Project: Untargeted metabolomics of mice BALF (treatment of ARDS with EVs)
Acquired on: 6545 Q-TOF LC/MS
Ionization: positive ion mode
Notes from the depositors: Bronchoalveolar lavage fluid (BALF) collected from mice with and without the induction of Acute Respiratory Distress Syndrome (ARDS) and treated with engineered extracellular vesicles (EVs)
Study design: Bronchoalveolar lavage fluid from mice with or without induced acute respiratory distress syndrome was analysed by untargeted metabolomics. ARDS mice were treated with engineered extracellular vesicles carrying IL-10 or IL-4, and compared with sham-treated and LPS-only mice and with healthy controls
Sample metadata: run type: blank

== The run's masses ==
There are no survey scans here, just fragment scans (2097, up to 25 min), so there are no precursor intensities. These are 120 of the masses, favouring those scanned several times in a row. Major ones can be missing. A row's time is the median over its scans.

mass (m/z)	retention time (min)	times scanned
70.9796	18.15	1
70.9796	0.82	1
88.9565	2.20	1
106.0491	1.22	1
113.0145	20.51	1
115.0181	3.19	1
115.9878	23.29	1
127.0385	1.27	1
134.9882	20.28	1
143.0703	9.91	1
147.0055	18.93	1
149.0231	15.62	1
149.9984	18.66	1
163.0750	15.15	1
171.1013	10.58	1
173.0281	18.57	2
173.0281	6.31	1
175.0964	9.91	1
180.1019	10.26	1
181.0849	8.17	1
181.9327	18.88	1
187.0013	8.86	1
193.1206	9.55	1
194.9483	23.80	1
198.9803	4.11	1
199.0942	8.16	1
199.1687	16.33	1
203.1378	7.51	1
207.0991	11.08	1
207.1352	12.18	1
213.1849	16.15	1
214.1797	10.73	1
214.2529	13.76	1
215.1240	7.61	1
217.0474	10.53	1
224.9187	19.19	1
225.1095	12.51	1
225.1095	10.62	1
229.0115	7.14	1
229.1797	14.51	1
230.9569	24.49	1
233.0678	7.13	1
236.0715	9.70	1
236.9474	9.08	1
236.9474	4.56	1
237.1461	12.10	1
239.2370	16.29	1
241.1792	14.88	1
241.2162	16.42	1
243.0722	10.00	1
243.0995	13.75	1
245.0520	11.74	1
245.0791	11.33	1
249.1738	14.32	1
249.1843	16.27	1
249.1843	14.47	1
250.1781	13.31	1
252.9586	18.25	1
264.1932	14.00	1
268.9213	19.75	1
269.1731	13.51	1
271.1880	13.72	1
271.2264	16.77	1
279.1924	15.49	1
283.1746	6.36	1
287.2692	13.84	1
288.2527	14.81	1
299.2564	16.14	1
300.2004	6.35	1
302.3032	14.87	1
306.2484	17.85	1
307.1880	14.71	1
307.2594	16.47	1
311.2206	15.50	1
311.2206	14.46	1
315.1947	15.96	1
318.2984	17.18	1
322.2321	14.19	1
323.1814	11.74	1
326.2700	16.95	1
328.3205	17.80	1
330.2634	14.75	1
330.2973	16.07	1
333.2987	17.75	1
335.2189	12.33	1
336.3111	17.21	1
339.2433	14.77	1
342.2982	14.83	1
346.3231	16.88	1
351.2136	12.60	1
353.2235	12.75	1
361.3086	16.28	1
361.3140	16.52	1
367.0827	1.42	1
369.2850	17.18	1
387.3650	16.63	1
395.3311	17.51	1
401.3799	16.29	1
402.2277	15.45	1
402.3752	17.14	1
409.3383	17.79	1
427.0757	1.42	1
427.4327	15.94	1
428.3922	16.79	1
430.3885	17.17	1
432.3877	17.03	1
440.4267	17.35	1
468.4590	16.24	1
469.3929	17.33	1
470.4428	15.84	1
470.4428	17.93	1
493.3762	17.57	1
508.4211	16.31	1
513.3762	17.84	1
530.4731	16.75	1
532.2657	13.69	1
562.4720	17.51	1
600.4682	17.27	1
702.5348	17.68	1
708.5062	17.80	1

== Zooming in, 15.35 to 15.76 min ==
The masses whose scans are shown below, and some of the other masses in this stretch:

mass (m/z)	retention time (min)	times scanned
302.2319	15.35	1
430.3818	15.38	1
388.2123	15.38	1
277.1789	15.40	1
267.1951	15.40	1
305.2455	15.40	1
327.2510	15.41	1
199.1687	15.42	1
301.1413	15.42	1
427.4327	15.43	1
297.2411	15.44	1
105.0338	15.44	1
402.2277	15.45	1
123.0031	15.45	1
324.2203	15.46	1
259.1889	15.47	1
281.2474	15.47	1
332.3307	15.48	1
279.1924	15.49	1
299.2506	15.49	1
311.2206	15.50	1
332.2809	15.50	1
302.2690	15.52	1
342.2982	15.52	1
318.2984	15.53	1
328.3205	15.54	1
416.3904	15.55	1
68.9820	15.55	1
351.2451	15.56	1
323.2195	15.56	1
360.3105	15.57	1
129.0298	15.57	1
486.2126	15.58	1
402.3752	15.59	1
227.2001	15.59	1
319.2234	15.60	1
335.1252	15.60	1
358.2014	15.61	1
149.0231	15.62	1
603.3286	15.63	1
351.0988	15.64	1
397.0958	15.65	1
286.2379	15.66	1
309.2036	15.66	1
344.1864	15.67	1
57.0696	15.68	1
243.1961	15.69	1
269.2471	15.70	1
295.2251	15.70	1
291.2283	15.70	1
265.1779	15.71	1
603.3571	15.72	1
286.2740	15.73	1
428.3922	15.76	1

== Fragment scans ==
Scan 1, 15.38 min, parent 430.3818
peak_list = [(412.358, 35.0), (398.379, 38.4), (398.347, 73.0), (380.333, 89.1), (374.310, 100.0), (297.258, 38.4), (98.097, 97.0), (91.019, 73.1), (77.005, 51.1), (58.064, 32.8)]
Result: Fragments with one fitting formula: 98.097 C6H12N+.

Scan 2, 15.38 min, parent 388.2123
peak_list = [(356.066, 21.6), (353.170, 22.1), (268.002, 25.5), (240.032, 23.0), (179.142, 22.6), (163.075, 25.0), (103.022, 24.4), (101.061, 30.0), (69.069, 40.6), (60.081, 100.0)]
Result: Fragments with one fitting formula: 101.061 C5H9O2+, 60.081 C3H10N+.

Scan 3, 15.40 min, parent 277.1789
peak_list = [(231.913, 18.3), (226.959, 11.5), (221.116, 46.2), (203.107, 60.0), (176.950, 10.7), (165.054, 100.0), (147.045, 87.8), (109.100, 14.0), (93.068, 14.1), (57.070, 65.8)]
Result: Tentatively 3,5-Di-tert-butyl-4-hydroxycinnamic acid, (E)-, CC(C)(C)c1cc(C=CC(=O)O)cc(C(C)(C)C)c1O (C17H24O3, [M+H]+). Class: Cinnamic acids and derivatives.
Structure candidates for C17H24O3 [M+H]+, most likely first: 3,5-Di-tert-butyl-4-hydroxycinnamic acid, (E)-, CC(C)(C)c1cc(C=CC(=O)O)cc(C(C)(C)C)c1O, p=67%; 6,8-ditert-butyl-2-hydroxy-2,3-dihydrochromen-4-one, CC(C)(C)c1cc2c(c(C(C)(C)C)c1)OC(O)CC2=O, p=4%; something else, p=29%
Peak formulas, by exact mass: 221.116 C13H17O3+; 203.107 C13H15O2+; 165.054 C9H9O3+; 147.045 C9H7O2+; 109.100 C8H13+; 57.070 C4H9+

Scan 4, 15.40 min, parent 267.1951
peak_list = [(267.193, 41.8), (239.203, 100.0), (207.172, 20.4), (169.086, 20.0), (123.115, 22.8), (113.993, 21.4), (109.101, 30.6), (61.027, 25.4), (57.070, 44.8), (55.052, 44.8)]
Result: Ion formula probably C16H27O3+.
Peak formulas, by exact mass: 267.193 precursor; 239.203 C15H27O2+; 169.086 C9H13O3+; 109.101 C8H13+; 61.027 C2H5O2+; 57.070 C4H9+

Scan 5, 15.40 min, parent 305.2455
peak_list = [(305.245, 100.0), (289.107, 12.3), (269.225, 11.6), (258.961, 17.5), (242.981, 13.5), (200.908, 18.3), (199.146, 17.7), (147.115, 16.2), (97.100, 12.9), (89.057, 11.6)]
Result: Ion formula probably C18H34NaO2+. Another ion of the same compound would help confirm this.

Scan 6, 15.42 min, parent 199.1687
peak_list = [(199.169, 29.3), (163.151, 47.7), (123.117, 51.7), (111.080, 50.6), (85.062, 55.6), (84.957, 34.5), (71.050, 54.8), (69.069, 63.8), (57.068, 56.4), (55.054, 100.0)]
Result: Composition C12H23O2+; not identified further.
Peak formulas, by exact mass: 199.169 precursor; 123.117 C9H15+; 111.080 C7H11O+; 71.050 C4H7O+; 69.069 C5H9+; 55.054 C4H7+

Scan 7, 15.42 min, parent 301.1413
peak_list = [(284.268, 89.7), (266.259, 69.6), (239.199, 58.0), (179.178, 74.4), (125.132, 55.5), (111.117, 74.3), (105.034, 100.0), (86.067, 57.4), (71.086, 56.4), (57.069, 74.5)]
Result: Ion formula probably C16H22NaO4+. Some main peaks are unassigned, so the spectrum may be mixed.

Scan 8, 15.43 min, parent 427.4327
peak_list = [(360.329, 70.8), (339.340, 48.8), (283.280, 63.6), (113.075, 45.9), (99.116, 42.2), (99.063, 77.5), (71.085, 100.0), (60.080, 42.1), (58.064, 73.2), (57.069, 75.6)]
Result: Fragments with one fitting formula: 99.116 C7H15+, 71.085 C5H11+, 60.080 C3H10N+, 58.064 C3H8N+, 57.069 C4H9+.

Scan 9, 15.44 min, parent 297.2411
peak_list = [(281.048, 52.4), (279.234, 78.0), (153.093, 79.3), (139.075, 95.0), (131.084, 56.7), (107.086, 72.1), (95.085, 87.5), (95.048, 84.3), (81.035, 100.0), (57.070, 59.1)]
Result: Formula candidates: C18H33O3+ 0.71. If C18H33O3+: fragment formulas: 279.234 C18H31O2+, 139.075 C8H11O2+, 107.086 C8H11+, 95.085 C7H11+, 81.035 C5H5O+, 57.070 C4H9+.

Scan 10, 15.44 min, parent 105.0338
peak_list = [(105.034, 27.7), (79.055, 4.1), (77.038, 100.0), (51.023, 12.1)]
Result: Ion formula probably C7H5O+. Possibly formed in the source.
Peak formulas, by exact mass: 105.034 precursor; 77.038 C6H5+; 51.023 C4H3+

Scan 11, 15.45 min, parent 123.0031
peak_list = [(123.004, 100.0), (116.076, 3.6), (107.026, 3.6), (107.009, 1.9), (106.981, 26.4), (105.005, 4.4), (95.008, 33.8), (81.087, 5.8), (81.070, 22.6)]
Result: Losses from the precursor: CO to 95.008.

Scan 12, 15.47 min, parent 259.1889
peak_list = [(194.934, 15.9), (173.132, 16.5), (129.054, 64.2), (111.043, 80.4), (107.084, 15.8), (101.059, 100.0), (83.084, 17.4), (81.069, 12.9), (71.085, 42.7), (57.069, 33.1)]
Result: Fragments with one fitting formula: 71.085 C5H11+, 57.069 C4H9+.

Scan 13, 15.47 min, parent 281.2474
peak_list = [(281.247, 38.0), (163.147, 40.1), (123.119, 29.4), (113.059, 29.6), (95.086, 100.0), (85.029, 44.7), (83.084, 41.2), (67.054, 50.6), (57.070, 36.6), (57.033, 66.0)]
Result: Composition C18H33O2+; not identified further.
Peak formulas, by exact mass: 281.247 precursor; 113.059 C6H9O2+; 95.086 C7H11+; 85.029 C4H5O2+; 67.054 C5H7+; 57.070 C4H9+; 57.033 C3H5O+

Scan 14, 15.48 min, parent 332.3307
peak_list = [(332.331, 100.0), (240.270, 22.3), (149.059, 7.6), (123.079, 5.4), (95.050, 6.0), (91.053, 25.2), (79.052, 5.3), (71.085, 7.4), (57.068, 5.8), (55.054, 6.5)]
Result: Ion formula probably C23H42N+.

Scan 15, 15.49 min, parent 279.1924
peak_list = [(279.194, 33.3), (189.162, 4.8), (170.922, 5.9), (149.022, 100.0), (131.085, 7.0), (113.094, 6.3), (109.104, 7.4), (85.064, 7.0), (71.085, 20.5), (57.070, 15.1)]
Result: Fragments with one fitting formula: 71.085 C5H11+, 57.070 C4H9+.

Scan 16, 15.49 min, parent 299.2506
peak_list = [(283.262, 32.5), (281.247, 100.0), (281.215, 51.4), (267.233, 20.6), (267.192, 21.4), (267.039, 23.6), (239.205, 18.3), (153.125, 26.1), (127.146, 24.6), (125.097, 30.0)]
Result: Unknown.

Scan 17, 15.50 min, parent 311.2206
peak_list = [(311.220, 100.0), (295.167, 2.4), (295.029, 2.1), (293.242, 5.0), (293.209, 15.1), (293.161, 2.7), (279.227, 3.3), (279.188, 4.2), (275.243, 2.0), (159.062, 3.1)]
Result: Losses from the precursor: H2O to 293.209, HCl to 275.243.

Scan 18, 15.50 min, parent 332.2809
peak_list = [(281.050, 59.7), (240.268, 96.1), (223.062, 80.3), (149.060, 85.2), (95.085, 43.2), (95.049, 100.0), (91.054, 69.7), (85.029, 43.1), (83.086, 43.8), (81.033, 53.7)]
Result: Ion formula probably C18H38NO4+.
Peak formulas, by exact mass: 240.268 C16H34N+; 95.085 C7H11+; 95.049 C6H7O+; 91.054 C7H7+; 85.029 C4H5O2+; 83.086 C6H11+; 81.033 C5H5O+

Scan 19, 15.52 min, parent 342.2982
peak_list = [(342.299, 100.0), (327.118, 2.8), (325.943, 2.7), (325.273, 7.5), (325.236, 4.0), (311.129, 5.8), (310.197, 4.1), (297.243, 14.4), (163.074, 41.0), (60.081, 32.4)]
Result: Losses from the precursor: NH3 to 325.273. Fragments with one fitting formula: 60.081 C3H10N+.

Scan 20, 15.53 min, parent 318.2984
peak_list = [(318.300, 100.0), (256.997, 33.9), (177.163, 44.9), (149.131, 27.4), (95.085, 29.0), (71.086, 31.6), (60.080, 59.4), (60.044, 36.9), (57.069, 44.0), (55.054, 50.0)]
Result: Fragments with one fitting formula: 71.086 C5H11+, 60.080 C3H10N+, 60.044 C2H6NO+, 57.069 C4H9+, 55.054 C4H7+.

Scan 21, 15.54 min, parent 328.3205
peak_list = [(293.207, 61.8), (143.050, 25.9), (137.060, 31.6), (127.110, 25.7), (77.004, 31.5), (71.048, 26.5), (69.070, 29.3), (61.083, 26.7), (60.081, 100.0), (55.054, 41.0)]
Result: Fragments with one fitting formula: 69.070 C5H9+, 60.081 C3H10N+, 55.054 C4H7+.

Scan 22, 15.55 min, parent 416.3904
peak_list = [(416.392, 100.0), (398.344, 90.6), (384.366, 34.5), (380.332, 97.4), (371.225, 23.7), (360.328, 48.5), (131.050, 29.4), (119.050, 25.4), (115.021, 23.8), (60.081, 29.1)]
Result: Losses from the precursor: C4H8 to 360.328. Fragments with one fitting formula: 60.081 C3H10N+.

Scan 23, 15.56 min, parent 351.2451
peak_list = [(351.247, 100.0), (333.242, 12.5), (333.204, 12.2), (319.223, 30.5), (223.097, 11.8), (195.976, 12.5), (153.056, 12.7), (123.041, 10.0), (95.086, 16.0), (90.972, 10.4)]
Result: Fragments with one fitting formula: 95.086 C7H11+.

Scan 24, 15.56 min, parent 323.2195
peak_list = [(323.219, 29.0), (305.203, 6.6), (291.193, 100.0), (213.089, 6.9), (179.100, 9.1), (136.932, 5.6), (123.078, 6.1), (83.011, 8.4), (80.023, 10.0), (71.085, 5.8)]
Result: Losses from the precursor: CH4O to 291.193. Fragments with one fitting formula: 71.085 C5H11+.

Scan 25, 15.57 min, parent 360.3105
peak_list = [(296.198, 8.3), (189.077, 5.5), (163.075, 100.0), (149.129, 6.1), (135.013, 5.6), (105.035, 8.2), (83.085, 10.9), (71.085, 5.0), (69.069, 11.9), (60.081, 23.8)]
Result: Formula candidates: C20H42NO4+ 0.42. Fragments with one fitting formula: 83.085 C6H11+, 71.085 C5H11+, 60.081 C3H10N+.

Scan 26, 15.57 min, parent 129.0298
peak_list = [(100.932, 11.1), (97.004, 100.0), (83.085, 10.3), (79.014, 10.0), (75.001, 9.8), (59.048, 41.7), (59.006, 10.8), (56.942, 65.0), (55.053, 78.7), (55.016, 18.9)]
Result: Likely formula C4H4N2O3 ([M+H]+, ion C4H5N2O3+). Some main peaks are unassigned, so the spectrum may be mixed.

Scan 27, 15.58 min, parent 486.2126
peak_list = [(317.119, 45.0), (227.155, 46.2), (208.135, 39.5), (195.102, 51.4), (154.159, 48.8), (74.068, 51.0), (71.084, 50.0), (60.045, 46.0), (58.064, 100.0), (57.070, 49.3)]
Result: Fragments with one fitting formula: 154.159 C10H20N+, 60.045 C2H6NO+, 58.064 C3H8N+, 57.070 C4H9+.

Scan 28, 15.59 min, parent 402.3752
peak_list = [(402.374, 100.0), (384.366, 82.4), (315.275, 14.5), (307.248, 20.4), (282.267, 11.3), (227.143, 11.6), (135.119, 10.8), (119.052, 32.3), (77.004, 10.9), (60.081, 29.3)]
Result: Losses from the precursor: H2O to 384.366. Fragments with one fitting formula: 60.081 C3H10N+.

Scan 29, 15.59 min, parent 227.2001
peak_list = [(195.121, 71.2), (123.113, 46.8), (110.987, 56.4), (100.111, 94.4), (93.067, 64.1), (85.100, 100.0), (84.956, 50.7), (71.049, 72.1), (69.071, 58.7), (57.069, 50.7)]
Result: Ion formula probably C14H27O2+. Some main peaks are unassigned, so the spectrum may be mixed.

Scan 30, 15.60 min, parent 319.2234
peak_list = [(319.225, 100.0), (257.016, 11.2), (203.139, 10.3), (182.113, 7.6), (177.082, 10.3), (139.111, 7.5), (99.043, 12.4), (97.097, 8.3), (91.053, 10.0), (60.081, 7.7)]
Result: Fragments with one fitting formula: 60.081 C3H10N+.

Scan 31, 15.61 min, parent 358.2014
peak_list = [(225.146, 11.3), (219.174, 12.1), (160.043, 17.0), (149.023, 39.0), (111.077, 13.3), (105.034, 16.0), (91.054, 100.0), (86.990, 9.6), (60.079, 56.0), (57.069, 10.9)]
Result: Ion formula probably C21H28NO4+.
Peak formulas, by exact mass: 219.174 C15H23O+; 149.023 C8H5O3+; 105.034 C7H5O+; 91.054 C7H7+; 57.069 C4H9+

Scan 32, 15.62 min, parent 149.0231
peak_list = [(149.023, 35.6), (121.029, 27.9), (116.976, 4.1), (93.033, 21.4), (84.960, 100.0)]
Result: Ion formula probably C8H5O3+. Some main peaks are unassigned, so the spectrum may be mixed.

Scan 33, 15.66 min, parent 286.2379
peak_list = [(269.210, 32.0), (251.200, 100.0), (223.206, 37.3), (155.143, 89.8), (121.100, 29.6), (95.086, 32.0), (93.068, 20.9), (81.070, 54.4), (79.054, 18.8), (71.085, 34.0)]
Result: Likely formula C16H28O3 ([M+NH4]+, ion C16H32NO3+).
Peak formulas, by exact mass: 269.210 C16H29O3+; 251.200 C16H27O2+; 223.206 C15H27O+; 155.143 C10H19O+; 121.100 C9H13+; 95.086 C7H11+; 81.070 C6H9+; 79.054 C6H7+; 71.085 C5H11+

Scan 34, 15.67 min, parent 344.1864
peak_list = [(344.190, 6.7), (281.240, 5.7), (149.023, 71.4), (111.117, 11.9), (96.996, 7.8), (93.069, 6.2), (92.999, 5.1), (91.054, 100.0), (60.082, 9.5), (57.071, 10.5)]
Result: Ion formula probably C20H26NO4+.
Peak formulas, by exact mass: 149.023 C8H5O3+; 111.117 C8H15+; 93.069 C7H9+; 91.054 C7H7+; 60.082 C3H10N+; 57.071 C4H9+

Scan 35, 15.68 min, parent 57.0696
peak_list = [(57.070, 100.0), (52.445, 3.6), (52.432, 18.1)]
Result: Ion formula probably C4H9+. Possibly formed in the source.

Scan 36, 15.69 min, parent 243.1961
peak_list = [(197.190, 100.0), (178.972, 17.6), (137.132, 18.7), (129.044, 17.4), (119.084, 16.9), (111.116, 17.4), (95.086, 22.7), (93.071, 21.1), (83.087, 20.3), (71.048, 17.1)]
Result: Likely formula C14H26O3 ([M+H]+, ion C14H27O3+).
Peak formulas, by exact mass: 197.190 C13H25O+; 137.132 C10H17+; 111.116 C8H15+; 95.086 C7H11+; 83.087 C6H11+

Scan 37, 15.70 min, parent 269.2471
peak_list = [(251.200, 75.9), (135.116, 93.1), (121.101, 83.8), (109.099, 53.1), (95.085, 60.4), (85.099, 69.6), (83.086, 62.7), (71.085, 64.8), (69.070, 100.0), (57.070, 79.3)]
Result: Probably FA 17:1, C17H32O2, as [M+H]+.
Peak formulas, by exact mass: 135.116 C10H15+; 121.101 C9H13+; 95.085 C7H11+; 83.086 C6H11+; 71.085 C5H11+; 69.070 C5H9+; 57.070 C4H9+

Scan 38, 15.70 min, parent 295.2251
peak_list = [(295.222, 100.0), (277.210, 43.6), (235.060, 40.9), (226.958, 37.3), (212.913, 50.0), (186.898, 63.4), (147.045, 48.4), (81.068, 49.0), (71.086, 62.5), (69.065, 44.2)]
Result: Fragments with one fitting formula: 71.086 C5H11+.

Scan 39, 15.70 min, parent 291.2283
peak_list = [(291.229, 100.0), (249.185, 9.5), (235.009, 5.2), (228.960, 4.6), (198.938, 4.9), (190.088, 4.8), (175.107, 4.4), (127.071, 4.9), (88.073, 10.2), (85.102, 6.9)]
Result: Comes out with scan 37, and the two masses fit one molecule, C17H32O2, as [M+H]+ there and [M+Na]+ here. So this ion is probably C17H32NaO2+.

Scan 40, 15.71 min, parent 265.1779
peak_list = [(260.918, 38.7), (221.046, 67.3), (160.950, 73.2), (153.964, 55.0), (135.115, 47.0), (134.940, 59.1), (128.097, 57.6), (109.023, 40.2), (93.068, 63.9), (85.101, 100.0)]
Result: Elutes with scan 36, and the two masses fit one molecule, C14H26O3, as [M+H]+ there and [M+Na]+ here. That would make the ion C14H26NaO3+.

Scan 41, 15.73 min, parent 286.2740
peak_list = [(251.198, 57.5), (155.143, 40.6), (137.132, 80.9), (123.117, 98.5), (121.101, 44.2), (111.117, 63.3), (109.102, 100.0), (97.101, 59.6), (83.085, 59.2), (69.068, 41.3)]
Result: Appears at about the same time as scan 37, and the two masses fit one molecule, C17H32O2, as [M+H]+ there and [M+NH4]+ here. The ion is then C17H36NO2+.
Peak formulas, by exact mass: 155.143 C10H19O+; 137.132 C10H17+; 123.117 C9H15+; 121.101 C9H13+; 111.117 C8H15+; 109.102 C8H13+; 97.101 C7H13+; 83.085 C6H11+

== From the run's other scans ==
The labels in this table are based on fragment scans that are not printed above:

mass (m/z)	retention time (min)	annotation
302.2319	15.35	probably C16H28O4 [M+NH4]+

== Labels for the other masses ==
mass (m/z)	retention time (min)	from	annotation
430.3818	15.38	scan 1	unlabelled
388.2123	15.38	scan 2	unlabelled
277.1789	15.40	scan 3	tentatively 3,5-Di-tert-butyl-4-hydroxycinnamic acid, (E)-, C17H24O3 [M+H]+, usually a lab contaminant
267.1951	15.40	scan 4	tentatively C16H27O3+
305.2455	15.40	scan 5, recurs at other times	tentatively C18H34NaO2+ (perhaps background, or a peak's tail)
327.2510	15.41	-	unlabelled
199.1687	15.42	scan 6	C12H23O2+
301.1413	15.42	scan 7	tentatively C16H22NaO4+ (the spectrum may be mixed)
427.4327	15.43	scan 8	unlabelled
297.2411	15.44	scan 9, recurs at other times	unlabelled (perhaps background, or a peak's tail)
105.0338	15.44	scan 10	tentatively C7H5O+
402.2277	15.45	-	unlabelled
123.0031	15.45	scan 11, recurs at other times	unlabelled (perhaps background, or a peak's tail)
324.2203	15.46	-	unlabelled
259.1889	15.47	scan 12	unlabelled
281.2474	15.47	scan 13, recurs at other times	C18H33O2+ (perhaps background, or a peak's tail)
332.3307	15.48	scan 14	tentatively C23H42N+
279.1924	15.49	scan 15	unlabelled
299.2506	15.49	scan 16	unlabelled
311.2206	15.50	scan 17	unlabelled
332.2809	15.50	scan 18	tentatively C18H38NO4+
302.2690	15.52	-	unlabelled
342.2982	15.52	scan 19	unlabelled
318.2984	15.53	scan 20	unlabelled
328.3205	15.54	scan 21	unlabelled
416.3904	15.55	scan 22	unlabelled
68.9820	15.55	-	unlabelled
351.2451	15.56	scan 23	unlabelled
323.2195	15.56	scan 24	unlabelled
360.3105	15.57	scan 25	unlabelled
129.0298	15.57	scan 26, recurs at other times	probably C4H4N2O3 [M+H]+ (the spectrum may be mixed) (perhaps background, or a peak's tail)
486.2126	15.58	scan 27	unlabelled
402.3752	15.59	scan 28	unlabelled
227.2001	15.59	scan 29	tentatively C14H27O2+ (the spectrum may be mixed)
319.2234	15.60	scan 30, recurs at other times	unlabelled (perhaps background, or a peak's tail)
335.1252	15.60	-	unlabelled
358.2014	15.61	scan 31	tentatively C21H28NO4+
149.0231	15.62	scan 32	tentatively C8H5O3+ (the spectrum may be mixed)
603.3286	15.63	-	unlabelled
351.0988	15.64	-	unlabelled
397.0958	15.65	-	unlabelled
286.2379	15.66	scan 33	probably C16H28O3 [M+NH4]+
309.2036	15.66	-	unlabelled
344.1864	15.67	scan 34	tentatively C20H26NO4+
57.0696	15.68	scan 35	tentatively C4H9+
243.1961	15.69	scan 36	probably C14H26O3 [M+H]+
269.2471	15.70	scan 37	likely FA 17:1, C17H32O2 [M+H]+
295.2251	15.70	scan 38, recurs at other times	unlabelled (perhaps background, or a peak's tail)
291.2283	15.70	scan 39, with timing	probably [M+Na]+ of the molecule that gives 269.2471 (likely FA 17:1)
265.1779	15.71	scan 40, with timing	probably [M+Na]+ of the molecule that gives 243.1961 (C14H26O3)
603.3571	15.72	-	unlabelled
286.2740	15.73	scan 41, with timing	probably [M+NH4]+ of the molecule that gives 269.2471 (likely FA 17:1)
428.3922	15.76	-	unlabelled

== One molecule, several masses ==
- At 15.69 min, 2 masses probably come from one molecule, C14H26O3: 243.1961 [M+H]+ and 265.1779 [M+Na]+.
- At 15.70 min, 3 masses probably come from one molecule, likely FA 17:1 (C17H32O2): 269.2471 [M+H]+, 291.2283 [M+Na]+ and 286.2740 [M+NH4]+.